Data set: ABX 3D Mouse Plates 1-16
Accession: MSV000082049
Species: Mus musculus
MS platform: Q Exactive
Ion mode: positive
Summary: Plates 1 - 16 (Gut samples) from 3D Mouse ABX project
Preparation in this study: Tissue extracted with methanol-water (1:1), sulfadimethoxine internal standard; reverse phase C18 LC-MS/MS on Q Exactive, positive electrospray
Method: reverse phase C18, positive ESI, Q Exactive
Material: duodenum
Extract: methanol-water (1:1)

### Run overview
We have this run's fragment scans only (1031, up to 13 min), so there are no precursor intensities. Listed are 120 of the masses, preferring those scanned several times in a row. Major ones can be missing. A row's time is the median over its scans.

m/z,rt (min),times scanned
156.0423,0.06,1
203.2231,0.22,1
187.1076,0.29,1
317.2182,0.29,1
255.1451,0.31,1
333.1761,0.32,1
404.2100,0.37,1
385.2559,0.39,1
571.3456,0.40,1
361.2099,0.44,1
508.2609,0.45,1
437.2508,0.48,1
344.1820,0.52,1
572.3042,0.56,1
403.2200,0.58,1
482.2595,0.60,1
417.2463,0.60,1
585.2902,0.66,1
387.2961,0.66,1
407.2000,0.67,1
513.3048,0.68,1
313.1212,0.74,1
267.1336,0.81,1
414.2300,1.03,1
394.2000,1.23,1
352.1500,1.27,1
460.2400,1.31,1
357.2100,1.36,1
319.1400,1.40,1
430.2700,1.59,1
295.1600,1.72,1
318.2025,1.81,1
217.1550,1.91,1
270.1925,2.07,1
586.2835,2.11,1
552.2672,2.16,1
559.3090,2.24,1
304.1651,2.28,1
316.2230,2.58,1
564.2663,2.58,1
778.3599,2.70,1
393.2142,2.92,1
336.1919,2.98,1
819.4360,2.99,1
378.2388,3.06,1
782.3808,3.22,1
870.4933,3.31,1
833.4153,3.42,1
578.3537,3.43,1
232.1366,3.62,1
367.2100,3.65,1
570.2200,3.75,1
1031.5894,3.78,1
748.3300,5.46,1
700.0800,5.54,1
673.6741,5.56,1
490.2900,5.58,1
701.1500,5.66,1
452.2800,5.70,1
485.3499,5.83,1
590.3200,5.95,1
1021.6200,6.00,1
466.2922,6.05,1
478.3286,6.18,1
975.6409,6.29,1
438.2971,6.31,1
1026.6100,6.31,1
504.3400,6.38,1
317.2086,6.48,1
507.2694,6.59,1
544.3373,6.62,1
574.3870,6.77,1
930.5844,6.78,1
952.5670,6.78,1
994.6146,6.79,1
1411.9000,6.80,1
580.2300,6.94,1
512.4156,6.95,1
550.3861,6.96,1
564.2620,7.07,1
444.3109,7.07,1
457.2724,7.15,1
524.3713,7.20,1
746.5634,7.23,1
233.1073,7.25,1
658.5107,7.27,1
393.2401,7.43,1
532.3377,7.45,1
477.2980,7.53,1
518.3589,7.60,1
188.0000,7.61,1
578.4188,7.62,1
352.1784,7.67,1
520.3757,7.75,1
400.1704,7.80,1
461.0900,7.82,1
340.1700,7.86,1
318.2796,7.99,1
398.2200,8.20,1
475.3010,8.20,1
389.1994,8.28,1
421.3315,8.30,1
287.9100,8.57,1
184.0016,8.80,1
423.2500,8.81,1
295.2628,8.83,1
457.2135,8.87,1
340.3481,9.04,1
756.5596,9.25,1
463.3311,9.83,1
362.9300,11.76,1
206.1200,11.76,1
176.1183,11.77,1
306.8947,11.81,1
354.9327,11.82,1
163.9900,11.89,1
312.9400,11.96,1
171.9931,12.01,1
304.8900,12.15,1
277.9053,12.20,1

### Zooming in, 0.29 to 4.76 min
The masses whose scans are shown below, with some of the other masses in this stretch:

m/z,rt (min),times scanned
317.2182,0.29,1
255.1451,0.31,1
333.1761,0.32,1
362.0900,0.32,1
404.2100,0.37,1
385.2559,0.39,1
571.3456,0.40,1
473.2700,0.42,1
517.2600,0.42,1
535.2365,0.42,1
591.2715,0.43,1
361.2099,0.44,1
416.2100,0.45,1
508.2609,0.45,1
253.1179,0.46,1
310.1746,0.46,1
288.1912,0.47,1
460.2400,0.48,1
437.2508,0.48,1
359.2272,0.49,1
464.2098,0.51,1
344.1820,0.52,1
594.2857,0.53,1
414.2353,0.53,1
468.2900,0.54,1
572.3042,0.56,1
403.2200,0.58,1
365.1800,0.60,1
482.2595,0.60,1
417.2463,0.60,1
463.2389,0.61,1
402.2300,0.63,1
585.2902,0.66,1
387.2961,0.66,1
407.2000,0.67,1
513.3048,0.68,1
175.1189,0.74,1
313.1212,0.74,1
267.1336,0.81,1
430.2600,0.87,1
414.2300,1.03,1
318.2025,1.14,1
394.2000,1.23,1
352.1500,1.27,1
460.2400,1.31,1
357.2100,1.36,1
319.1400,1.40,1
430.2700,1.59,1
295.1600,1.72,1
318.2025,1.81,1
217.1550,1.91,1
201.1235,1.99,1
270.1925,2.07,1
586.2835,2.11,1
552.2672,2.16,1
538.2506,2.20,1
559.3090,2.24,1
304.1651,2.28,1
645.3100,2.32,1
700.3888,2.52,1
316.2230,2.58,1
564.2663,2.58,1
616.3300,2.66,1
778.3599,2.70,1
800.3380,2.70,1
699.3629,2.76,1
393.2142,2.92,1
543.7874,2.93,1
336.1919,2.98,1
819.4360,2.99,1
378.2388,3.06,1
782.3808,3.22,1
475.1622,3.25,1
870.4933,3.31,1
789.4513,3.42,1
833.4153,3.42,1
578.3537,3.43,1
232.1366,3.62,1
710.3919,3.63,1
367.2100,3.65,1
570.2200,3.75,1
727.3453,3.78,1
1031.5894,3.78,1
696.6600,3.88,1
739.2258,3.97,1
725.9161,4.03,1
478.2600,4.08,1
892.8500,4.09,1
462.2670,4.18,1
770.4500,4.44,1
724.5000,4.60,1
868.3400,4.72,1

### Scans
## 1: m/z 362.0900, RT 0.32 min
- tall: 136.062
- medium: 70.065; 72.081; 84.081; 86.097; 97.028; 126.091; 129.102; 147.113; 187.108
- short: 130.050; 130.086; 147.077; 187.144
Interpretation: Fragments with one fitting formula: 147.113 C6H15N2O2+, 136.062 C5H6N5+, 129.102 C6H13N2O+, 126.091 C7H12NO+, 97.028 C5H5O2+, 86.097 C5H12N+, 84.081 C5H10N+, 72.081 C4H10N+, 70.065 C4H8N+. No formula scored well. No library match.

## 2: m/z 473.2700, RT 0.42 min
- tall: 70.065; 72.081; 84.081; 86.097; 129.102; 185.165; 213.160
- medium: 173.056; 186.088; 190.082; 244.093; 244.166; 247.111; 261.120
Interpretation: Ion formula probably C20H37N6O7+.
Assigned peaks:
  70.065 = C4H8N+
  72.081 = C4H10N+
  84.081 = C5H10N+
  86.097 = C5H12N+
  129.102 = C6H13N2O+
  185.165 = C10H21N2O+
  186.088 = C7H12N3O3+
  190.082 = C6H12N3O4+
  213.160 = C11H21N2O2+
  244.093 = C9H14N3O5+
  244.166 = C11H22N3O3+
  261.120 = C9H17N4O5+

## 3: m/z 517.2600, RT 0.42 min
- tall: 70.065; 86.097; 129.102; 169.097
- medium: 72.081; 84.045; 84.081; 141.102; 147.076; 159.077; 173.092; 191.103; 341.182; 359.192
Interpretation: Likely formula C21H36N6O9 ([M+H]+, ion C21H37N6O9+). This scan alone may not settle the call.
Possible structures for C21H36N6O9 [M+H]+ (probability):
  CC(C)C(NC(=O)C(N)CO)C(=O)NC(CC(N)=O)C(=O)N1CCCC1C(=O)NC(C(=O)O)C(C)O (in silico), p=0.11
  something else, p=0.89
Assigned peaks:
  70.065 = C4H8N+
  72.081 = C4H10N+
  84.045 = C4H6NO+
  84.081 = C5H10N+
  86.097 = C5H12N+
  129.102 = C6H13N2O+
  141.102 = C7H13N2O+
  147.076 = C5H11N2O3+
  159.077 = C6H11N2O3+
  169.097 = C8H13N2O2+
  173.092 = C7H13N2O3+
  191.103 = C7H15N2O4+
  359.192 = C15H27N4O6+

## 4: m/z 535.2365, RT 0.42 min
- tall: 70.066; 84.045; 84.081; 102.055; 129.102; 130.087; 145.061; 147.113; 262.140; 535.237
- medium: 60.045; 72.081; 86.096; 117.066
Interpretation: Likely formula C20H34N6O11 ([M+H]+, ion C20H35N6O11+). This scan alone may not settle the call.
Possible structures for C20H34N6O11 [M+H]+ (probability):
  NCCCCC(NC(=O)C(CC(=O)O)NC(=O)C(CCC(=O)O)NC(=O)CNC(=O)C(N)CO)C(=O)O (in silico), p=0.13
  something else, p=0.87
Assigned peaks:
  60.045 = C2H6NO+
  70.066 = C4H8N+
  72.081 = C4H10N+
  84.045 = C4H6NO+
  84.081 = C5H10N+
  86.096 = C5H12N+
  102.055 = C4H8NO2+
  117.066 = C4H9N2O2+
  129.102 = C6H13N2O+
  130.087 = C6H12NO2+
  145.061 = C5H9N2O3+
  147.113 = C6H15N2O2+
  262.140 = C10H20N3O5+
  535.237 = C20H35N6O11+ precursor

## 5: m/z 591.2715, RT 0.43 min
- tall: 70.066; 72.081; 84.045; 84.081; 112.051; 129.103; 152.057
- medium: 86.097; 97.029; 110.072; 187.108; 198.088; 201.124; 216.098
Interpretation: Fragments with one fitting formula: 129.103 C6H13N2O+, 112.051 C4H6N3O+, 97.029 C5H5O2+, 86.097 C5H12N+, 84.081 C5H10N+, 84.045 C4H6NO+, 72.081 C4H10N+, 70.066 C4H8N+. No formula scored well. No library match.

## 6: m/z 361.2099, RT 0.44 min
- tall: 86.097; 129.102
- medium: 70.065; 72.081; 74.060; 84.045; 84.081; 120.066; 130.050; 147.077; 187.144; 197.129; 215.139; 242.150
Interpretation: Tentatively Leu-Gln-Thr, CC(C)CC(N)C(=O)NC(CCC(N)=O)C(=O)NC(C(=O)O)C(C)O or a related isomer (C15H28N4O6, [M+H]+).
Possible structures for C15H28N4O6 [M+H]+ (probability):
  Leu-Gln-Thr, CC(C)CC(N)C(=O)NC(CCC(N)=O)C(=O)NC(C(=O)O)C(C)O, p=0.33
  Leu-Thr-Gln, CC(C)CC(N)C(=O)NC(C(=O)NC(CCC(N)=O)C(=O)O)C(C)O, p=0.05
  Ile-Gln-Thr, CCC(C)C(N)C(=O)NC(CCC(N)=O)C(=O)NC(C(=O)O)C(C)O, p=0.05
  something else, p=0.57
Assigned peaks:
  70.065 = C4H8N+
  72.081 = C4H10N+
  74.060 = C3H8NO+
  84.045 = C4H6NO+
  84.081 = C5H10N+
  86.097 = C5H12N+
  120.066 = C4H10NO3+
  129.102 = C6H13N2O+
  130.050 = C5H8NO3+
  147.077 = C5H11N2O3+
  187.144 = C9H19N2O2+
  197.129 = C10H17N2O2+
  215.139 = C10H19N2O3+
  242.150 = C11H20N3O3+

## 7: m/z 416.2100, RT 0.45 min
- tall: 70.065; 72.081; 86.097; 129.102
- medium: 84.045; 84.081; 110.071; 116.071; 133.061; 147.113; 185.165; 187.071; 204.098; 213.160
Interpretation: Fragments with one fitting formula: 147.113 C6H15N2O2+, 129.102 C6H13N2O+, 116.071 C5H10NO2+, 110.071 C5H8N3+, 86.097 C5H12N+, 84.081 C5H10N+, 84.045 C4H6NO+, 72.081 C4H10N+, 70.065 C4H8N+. No formula scored well. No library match.

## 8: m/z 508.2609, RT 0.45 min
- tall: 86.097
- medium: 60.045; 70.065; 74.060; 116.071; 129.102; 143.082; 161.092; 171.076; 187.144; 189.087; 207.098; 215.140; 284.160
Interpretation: Likely formula C20H37N5O10 ([M+H]+, ion C20H38N5O10+).
Assigned peaks:
  60.045 = C2H6NO+
  70.065 = C4H8N+
  74.060 = C3H8NO+
  86.097 = C5H12N+
  116.071 = C5H10NO2+
  129.102 = C6H13N2O+
  143.082 = C6H11N2O2+
  161.092 = C6H13N2O3+
  171.076 = C7H11N2O3+
  187.144 = C9H19N2O2+
  189.087 = C7H13N2O4+
  207.098 = C7H15N2O5+
  215.140 = C10H19N2O3+
  284.160 = C13H22N3O4+

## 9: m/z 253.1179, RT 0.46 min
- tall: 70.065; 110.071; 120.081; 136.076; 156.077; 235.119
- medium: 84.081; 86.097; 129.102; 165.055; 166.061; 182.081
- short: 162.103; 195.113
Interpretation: Tentatively CC(N)C(=O)NC(Cc1ccc(O)cc1)C(=O)O or a related isomer (C12H16N2O4, [M+H]+).
Assigned peaks:
  70.065 = C4H8N+
  84.081 = C5H10N+
  86.097 = C5H12N+
  120.081 = C8H10N+
  129.102 = C6H13N2O+
  136.076 = C8H10NO+
  165.055 = C9H9O3+
  182.081 = C9H12NO3+
  195.113 = C10H15N2O2+

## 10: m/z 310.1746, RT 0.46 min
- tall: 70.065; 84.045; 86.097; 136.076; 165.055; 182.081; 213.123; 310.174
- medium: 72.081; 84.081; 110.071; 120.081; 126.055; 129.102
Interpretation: Fragments with one fitting formula: 136.076 C8H10NO+, 129.102 C6H13N2O+, 126.055 C6H8NO2+, 120.081 C8H10N+, 110.071 C5H8N3+, 86.097 C5H12N+, 84.081 C5H10N+, 84.045 C4H6NO+, 72.081 C4H10N+, 70.065 C4H8N+. No formula scored well. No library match.

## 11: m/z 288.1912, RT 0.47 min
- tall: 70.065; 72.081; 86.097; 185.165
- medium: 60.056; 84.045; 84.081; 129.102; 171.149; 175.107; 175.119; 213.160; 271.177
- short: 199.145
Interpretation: Likely formula C13H25N3O4 ([M+H]+, ion C13H26N3O4+). This scan alone may not settle the call.
Assigned peaks:
  70.065 = C4H8N+
  72.081 = C4H10N+
  84.045 = C4H6NO+
  84.081 = C5H10N+
  86.097 = C5H12N+
  129.102 = C6H13N2O+
  171.149 = C9H19N2O+
  175.107 = C7H15N2O3+
  185.165 = C10H21N2O+
  199.145 = C10H19N2O2+
  213.160 = C11H21N2O2+

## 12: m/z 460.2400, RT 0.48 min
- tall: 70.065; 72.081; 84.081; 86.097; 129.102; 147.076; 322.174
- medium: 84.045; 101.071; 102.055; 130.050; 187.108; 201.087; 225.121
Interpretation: Likely formula C19H33N5O8 ([M+H]+, ion C19H34N5O8+).
Assigned peaks:
  70.065 = C4H8N+
  72.081 = C4H10N+
  84.045 = C4H6NO+
  84.081 = C5H10N+
  86.097 = C5H12N+
  101.071 = C4H9N2O+
  102.055 = C4H8NO2+
  129.102 = C6H13N2O+
  130.050 = C5H8NO3+
  147.076 = C5H11N2O3+
  187.108 = C8H15N2O3+
  201.087 = C8H13N2O4+

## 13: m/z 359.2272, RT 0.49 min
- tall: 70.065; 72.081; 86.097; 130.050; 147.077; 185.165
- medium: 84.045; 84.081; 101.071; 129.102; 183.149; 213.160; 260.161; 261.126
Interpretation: Tentatively Leu-Val-Gln, CC(C)CC(N)C(=O)NC(C(=O)NC(CCC(N)=O)C(=O)O)C(C)C or a related isomer (C16H30N4O5, [M+H]+). Class: Polypeptides.
Assigned peaks:
  70.065 = C4H8N+
  72.081 = C4H10N+
  84.045 = C4H6NO+
  84.081 = C5H10N+
  86.097 = C5H12N+
  101.071 = C4H9N2O+
  129.102 = C6H13N2O+
  130.050 = C5H8NO3+
  147.077 = C5H11N2O3+
  183.149 = C10H19N2O+
  185.165 = C10H21N2O+
  213.160 = C11H21N2O2+
  260.161 = C11H22N3O4+

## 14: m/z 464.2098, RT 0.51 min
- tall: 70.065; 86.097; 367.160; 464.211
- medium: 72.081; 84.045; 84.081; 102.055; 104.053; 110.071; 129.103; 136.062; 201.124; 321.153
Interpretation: Ion formula probably C19H31N5NaO7+. This scan alone may not settle the call.
Assigned peaks:
  70.065 = C4H8N+
  72.081 = C4H10N+
  84.045 = C4H6NO+
  84.081 = C5H10N+
  86.097 = C5H12N+
  102.055 = C4H8NO2+
  110.071 = C5H8N3+
  129.103 = C6H13N2O+
  136.062 = C5H6N5+
  201.124 = C9H17N2O3+
  321.153 = C13H22N4NaO4+
  367.160 = C14H24N4NaO6+
  464.211 = C19H31N5NaO7+ precursor

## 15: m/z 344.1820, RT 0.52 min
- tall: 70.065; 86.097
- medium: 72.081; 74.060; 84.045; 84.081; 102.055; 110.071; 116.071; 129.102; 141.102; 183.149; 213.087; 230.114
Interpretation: Tentatively Glu-Val-Pro, CC(C)C(NC(=O)C(N)CCC(=O)O)C(=O)N1CCCC1C(=O)O or a related isomer (C15H25N3O6, [M+H]+).
Assigned peaks:
  70.065 = C4H8N+
  72.081 = C4H10N+
  74.060 = C3H8NO+
  84.045 = C4H6NO+
  84.081 = C5H10N+
  86.097 = C5H12N+
  102.055 = C4H8NO2+
  110.071 = C5H8N3+
  116.071 = C5H10NO2+
  129.102 = C6H13N2O+
  141.102 = C7H13N2O+
  183.149 = C10H19N2O+
  213.087 = C9H13N2O4+
  230.114 = C9H16N3O4+

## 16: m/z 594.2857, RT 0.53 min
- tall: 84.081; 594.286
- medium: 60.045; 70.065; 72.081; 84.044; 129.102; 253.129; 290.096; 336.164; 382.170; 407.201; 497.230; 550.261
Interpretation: Likely formula C24H41N7O9 ([M+Na]+, ion C24H41N7NaO9+). Another ion of the same compound would help confirm this.
Assigned peaks:
  60.045 = C2H6NO+
  70.065 = C4H8N+
  72.081 = C4H10N+
  84.044 = C4H6NO+
  84.081 = C5H10N+
  129.102 = C6H13N2O+
  382.170 = C14H25N5NaO6+
  594.286 = C24H41N7NaO9+ precursor

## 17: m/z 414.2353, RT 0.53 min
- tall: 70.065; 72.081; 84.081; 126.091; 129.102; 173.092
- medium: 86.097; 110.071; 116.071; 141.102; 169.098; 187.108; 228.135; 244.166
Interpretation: Ion formula probably C18H32N5O6+.
Assigned peaks:
  70.065 = C4H8N+
  72.081 = C4H10N+
  84.081 = C5H10N+
  86.097 = C5H12N+
  110.071 = C5H8N3+
  116.071 = C5H10NO2+
  126.091 = C7H12NO+
  129.102 = C6H13N2O+
  141.102 = C7H13N2O+
  169.098 = C8H13N2O2+
  173.092 = C7H13N2O3+
  187.108 = C8H15N2O3+
  228.135 = C10H18N3O3+
  244.166 = C11H22N3O3+

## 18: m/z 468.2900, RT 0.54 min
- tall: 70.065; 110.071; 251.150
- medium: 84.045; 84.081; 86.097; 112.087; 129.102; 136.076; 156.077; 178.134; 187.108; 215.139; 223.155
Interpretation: Fragments with one fitting formula: 156.077 C6H10N3O2+, 136.076 C8H10NO+, 129.102 C6H13N2O+, 112.087 C5H10N3+, 110.071 C5H8N3+, 86.097 C5H12N+, 84.081 C5H10N+, 84.045 C4H6NO+, 70.065 C4H8N+. No formula scored well. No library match.

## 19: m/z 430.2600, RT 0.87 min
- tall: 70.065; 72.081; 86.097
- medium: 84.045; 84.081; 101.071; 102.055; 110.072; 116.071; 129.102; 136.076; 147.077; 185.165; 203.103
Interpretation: Fragments with one fitting formula: 147.077 C5H11N2O3+, 136.076 C8H10NO+, 129.102 C6H13N2O+, 116.071 C5H10NO2+, 110.072 C5H8N3+, 102.055 C4H8NO2+, 101.071 C4H9N2O+, 86.097 C5H12N+, 84.081 C5H10N+, 84.045 C4H6NO+, 72.081 C4H10N+, 70.065 C4H8N+. No formula scored well. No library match.

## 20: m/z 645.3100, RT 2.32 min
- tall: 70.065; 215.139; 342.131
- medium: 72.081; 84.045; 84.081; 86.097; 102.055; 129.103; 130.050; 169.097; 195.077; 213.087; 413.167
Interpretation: Likely formula C27H44N6O12 ([M+H]+, ion C27H45N6O12+).
Assigned peaks:
  70.065 = C4H8N+
  72.081 = C4H10N+
  84.045 = C4H6NO+
  84.081 = C5H10N+
  86.097 = C5H12N+
  102.055 = C4H8NO2+
  129.103 = C6H13N2O+
  130.050 = C5H8NO3+
  169.097 = C8H13N2O2+
  195.077 = C9H11N2O3+
  213.087 = C9H13N2O4+
  215.139 = C10H19N2O3+
  342.131 = C14H20N3O7+

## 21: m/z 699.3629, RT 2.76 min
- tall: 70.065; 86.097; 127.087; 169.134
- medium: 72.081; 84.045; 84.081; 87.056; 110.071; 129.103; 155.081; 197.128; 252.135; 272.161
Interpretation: Fragments with one fitting formula: 169.134 C9H17N2O+, 155.081 C7H11N2O2+, 129.103 C6H13N2O+, 127.087 C6H11N2O+, 110.071 C5H8N3+, 87.056 C3H7N2O+, 86.097 C5H12N+, 84.081 C5H10N+, 84.045 C4H6NO+, 72.081 C4H10N+, 70.065 C4H8N+. No formula scored well. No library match.

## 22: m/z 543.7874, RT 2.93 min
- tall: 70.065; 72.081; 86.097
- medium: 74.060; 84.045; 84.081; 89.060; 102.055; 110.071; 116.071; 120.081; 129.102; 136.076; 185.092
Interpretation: Fragments with one fitting formula: 136.076 C8H10NO+, 129.102 C6H13N2O+, 120.081 C8H10N+, 116.071 C5H10NO2+, 110.071 C5H8N3+, 102.055 C4H8NO2+, 89.060 C4H9O2+, 86.097 C5H12N+, 84.081 C5H10N+, 84.045 C4H6NO+, 74.060 C3H8NO+, 72.081 C4H10N+, 70.065 C4H8N+. No formula scored well. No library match.

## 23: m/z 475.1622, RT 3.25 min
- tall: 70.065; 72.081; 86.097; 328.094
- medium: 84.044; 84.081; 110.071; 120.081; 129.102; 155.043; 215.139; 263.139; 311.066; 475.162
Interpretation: Fragments with one fitting formula: 129.102 C6H13N2O+, 120.081 C8H10N+, 110.071 C5H8N3+, 86.097 C5H12N+, 84.081 C5H10N+, 84.044 C4H6NO+, 72.081 C4H10N+, 70.065 C4H8N+. Formula candidates: C23H28N2O7P+, score 0.10. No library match.

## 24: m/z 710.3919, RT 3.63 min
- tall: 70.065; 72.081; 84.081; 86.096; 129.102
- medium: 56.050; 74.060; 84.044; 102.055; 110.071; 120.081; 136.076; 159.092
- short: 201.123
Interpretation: Fragments with one fitting formula: 159.092 C10H11N2+, 136.076 C8H10NO+, 129.102 C6H13N2O+, 120.081 C8H10N+, 110.071 C5H8N3+, 102.055 C4H8NO2+, 86.096 C5H12N+, 84.081 C5H10N+, 84.044 C4H6NO+, 74.060 C3H8NO+, 72.081 C4H10N+, 70.065 C4H8N+, 56.050 C3H6N+. No formula scored well. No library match.

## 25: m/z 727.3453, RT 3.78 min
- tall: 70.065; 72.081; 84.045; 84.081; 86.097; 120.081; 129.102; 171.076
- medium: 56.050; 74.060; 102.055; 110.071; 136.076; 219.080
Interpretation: Fragments with one fitting formula: 171.076 C7H11N2O3+, 136.076 C8H10NO+, 129.102 C6H13N2O+, 120.081 C8H10N+, 110.071 C5H8N3+, 102.055 C4H8NO2+, 86.097 C5H12N+, 84.081 C5H10N+, 84.045 C4H6NO+, 74.060 C3H8NO+, 72.081 C4H10N+, 70.065 C4H8N+, 56.050 C3H6N+. No formula scored well. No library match.

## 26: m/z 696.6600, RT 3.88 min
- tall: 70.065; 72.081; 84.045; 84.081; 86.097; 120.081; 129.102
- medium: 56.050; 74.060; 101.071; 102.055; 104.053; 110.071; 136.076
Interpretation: Fragments with one fitting formula: 136.076 C8H10NO+, 129.102 C6H13N2O+, 120.081 C8H10N+, 110.071 C5H8N3+, 102.055 C4H8NO2+, 101.071 C4H9N2O+, 86.097 C5H12N+, 84.081 C5H10N+, 84.045 C4H6NO+, 74.060 C3H8NO+, 72.081 C4H10N+, 70.065 C4H8N+, 56.050 C3H6N+. Formula candidates: C42H86N3O4+, score 0.14. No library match.

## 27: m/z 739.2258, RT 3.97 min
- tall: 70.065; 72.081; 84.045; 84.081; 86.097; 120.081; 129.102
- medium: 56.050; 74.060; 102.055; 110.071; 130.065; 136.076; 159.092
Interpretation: Fragments with one fitting formula: 159.092 C10H11N2+, 136.076 C8H10NO+, 130.065 C9H8N+, 129.102 C6H13N2O+, 120.081 C8H10N+, 110.071 C5H8N3+, 102.055 C4H8NO2+, 86.097 C5H12N+, 84.081 C5H10N+, 84.045 C4H6NO+, 74.060 C3H8NO+, 72.081 C4H10N+, 70.065 C4H8N+, 56.050 C3H6N+. No formula scored well. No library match.

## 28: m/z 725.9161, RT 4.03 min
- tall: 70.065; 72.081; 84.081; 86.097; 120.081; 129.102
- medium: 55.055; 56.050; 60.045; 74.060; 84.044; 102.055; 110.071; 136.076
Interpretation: Fragments with one fitting formula: 136.076 C8H10NO+, 129.102 C6H13N2O+, 120.081 C8H10N+, 110.071 C5H8N3+, 102.055 C4H8NO2+, 86.097 C5H12N+, 84.081 C5H10N+, 84.044 C4H6NO+, 74.060 C3H8NO+, 72.081 C4H10N+, 70.065 C4H8N+, 60.045 C2H6NO+, 56.050 C3H6N+, 55.055 C4H7+. No formula scored well. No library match.

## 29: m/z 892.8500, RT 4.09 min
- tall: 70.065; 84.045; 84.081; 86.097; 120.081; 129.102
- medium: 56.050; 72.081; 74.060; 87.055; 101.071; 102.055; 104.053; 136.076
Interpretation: Fragments with one fitting formula: 136.076 C8H10NO+, 129.102 C6H13N2O+, 120.081 C8H10N+, 102.055 C4H8NO2+, 101.071 C4H9N2O+, 87.055 C3H7N2O+, 86.097 C5H12N+, 84.081 C5H10N+, 84.045 C4H6NO+, 74.060 C3H8NO+, 72.081 C4H10N+, 70.065 C4H8N+, 56.050 C3H6N+. No formula scored well. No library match.

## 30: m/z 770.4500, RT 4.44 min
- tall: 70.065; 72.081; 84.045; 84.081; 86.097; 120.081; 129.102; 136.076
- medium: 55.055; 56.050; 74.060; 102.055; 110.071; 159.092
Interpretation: Fragments with one fitting formula: 159.092 C10H11N2+, 136.076 C8H10NO+, 129.102 C6H13N2O+, 120.081 C8H10N+, 110.071 C5H8N3+, 102.055 C4H8NO2+, 86.097 C5H12N+, 84.081 C5H10N+, 84.045 C4H6NO+, 74.060 C3H8NO+, 72.081 C4H10N+, 70.065 C4H8N+, 56.050 C3H6N+, 55.055 C4H7+. No formula scored well. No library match.

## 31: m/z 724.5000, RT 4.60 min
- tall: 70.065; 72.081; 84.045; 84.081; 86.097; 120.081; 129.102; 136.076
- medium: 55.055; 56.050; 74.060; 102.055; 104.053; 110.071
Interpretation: Fragments with one fitting formula: 136.076 C8H10NO+, 129.102 C6H13N2O+, 120.081 C8H10N+, 110.071 C5H8N3+, 102.055 C4H8NO2+, 86.097 C5H12N+, 84.081 C5H10N+, 84.045 C4H6NO+, 74.060 C3H8NO+, 72.081 C4H10N+, 70.065 C4H8N+, 56.050 C3H6N+, 55.055 C4H7+. No formula scored well. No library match.

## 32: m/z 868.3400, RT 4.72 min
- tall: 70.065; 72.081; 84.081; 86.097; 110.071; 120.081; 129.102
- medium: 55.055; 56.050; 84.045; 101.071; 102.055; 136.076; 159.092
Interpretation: Fragments with one fitting formula: 159.092 C10H11N2+, 136.076 C8H10NO+, 129.102 C6H13N2O+, 120.081 C8H10N+, 110.071 C5H8N3+, 102.055 C4H8NO2+, 101.071 C4H9N2O+, 86.097 C5H12N+, 84.081 C5H10N+, 84.045 C4H6NO+, 72.081 C4H10N+, 70.065 C4H8N+, 56.050 C3H6N+, 55.055 C4H7+. No formula scored well. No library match.

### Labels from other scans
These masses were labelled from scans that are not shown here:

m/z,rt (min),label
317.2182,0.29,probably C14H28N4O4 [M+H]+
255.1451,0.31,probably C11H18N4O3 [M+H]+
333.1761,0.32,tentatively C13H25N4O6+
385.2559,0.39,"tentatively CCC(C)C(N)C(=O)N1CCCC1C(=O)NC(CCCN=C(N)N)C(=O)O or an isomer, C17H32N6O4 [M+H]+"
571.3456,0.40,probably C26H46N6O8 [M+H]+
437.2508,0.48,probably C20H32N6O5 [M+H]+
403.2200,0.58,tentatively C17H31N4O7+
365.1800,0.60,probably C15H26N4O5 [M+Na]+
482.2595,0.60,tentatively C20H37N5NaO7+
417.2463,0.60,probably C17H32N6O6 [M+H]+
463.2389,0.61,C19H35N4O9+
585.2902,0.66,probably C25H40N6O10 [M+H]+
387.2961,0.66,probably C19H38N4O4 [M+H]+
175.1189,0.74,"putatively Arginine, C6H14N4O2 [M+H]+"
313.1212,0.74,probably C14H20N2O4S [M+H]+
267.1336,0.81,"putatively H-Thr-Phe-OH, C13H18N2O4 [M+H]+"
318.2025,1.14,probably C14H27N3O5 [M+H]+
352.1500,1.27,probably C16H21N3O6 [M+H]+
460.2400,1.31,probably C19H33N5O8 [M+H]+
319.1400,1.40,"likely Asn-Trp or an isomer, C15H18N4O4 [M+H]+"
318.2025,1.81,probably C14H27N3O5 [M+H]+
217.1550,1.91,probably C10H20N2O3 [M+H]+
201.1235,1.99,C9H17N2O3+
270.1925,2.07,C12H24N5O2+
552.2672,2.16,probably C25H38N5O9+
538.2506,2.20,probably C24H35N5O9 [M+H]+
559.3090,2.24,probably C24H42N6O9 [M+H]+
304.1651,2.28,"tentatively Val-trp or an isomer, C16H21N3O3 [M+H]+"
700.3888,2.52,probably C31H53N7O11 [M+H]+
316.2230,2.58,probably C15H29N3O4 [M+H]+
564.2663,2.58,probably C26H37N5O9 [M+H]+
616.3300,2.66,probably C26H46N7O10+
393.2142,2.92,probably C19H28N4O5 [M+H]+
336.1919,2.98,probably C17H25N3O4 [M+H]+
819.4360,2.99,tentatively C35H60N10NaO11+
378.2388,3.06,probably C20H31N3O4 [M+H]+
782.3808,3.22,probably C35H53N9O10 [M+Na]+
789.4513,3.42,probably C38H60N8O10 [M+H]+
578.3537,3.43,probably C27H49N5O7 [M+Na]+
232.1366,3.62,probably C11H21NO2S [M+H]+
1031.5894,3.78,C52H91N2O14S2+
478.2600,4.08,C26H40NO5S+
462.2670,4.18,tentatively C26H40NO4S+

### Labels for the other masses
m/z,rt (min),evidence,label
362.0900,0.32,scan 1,unknown
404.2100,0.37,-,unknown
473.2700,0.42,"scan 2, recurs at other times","tentatively C20H37N6O7+ (perhaps background, or a peak's tail)"
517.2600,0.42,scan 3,probably C21H36N6O9 [M+H]+
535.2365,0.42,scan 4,probably C20H34N6O11 [M+H]+
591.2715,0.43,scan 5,unknown
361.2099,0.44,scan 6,"tentatively Leu-Gln-Thr or an isomer, C15H28N4O6 [M+H]+"
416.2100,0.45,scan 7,unknown
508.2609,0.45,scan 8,probably C20H37N5O10 [M+H]+
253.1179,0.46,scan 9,"tentatively CC(N)C(=O)NC(Cc1ccc(O)cc1)C(=O)O or an isomer, C12H16N2O4 [M+H]+"
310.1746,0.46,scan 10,unknown
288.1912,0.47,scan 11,probably C13H25N3O4 [M+H]+
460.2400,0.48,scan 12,probably C19H33N5O8 [M+H]+
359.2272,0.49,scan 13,"tentatively Leu-Val-Gln or an isomer, C16H30N4O5 [M+H]+"
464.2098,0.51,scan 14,tentatively C19H31N5NaO7+
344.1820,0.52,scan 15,"tentatively Glu-Val-Pro or an isomer, C15H25N3O6 [M+H]+"
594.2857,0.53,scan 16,probably C24H41N7O9 [M+Na]+
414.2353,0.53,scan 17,tentatively C18H32N5O6+
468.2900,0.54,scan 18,unknown
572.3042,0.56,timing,probably [M+H]+ of the molecule that gives 594.2857 (C24H41N7O9)
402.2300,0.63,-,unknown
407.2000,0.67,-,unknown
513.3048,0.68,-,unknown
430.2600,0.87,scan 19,unknown
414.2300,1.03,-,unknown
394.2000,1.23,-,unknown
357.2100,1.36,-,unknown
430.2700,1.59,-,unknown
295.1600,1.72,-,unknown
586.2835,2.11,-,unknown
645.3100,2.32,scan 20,probably C27H44N6O12 [M+H]+
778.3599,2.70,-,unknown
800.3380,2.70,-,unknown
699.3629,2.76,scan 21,unknown
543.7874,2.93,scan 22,unknown
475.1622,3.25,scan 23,unknown
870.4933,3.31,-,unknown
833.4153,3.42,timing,probably [M+2Na-H]+ of the molecule that gives 789.4513 (C38H60N8O10)
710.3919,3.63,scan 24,unknown
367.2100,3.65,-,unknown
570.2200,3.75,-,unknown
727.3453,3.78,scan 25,unknown
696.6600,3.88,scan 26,unknown
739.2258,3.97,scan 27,unknown
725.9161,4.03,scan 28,unknown
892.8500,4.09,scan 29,unknown
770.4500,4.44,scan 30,unknown
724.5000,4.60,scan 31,unknown
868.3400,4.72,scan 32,unknown

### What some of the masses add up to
- At 0.53 min, 2 masses probably come from one molecule, C24H41N7O9: 594.2857 [M+Na]+ and 572.3042 [M+H]+.
- At 3.42 min, 2 masses probably come from one molecule, C38H60N8O10: 789.4513 [M+H]+ and 833.4153 [M+2Na-H]+.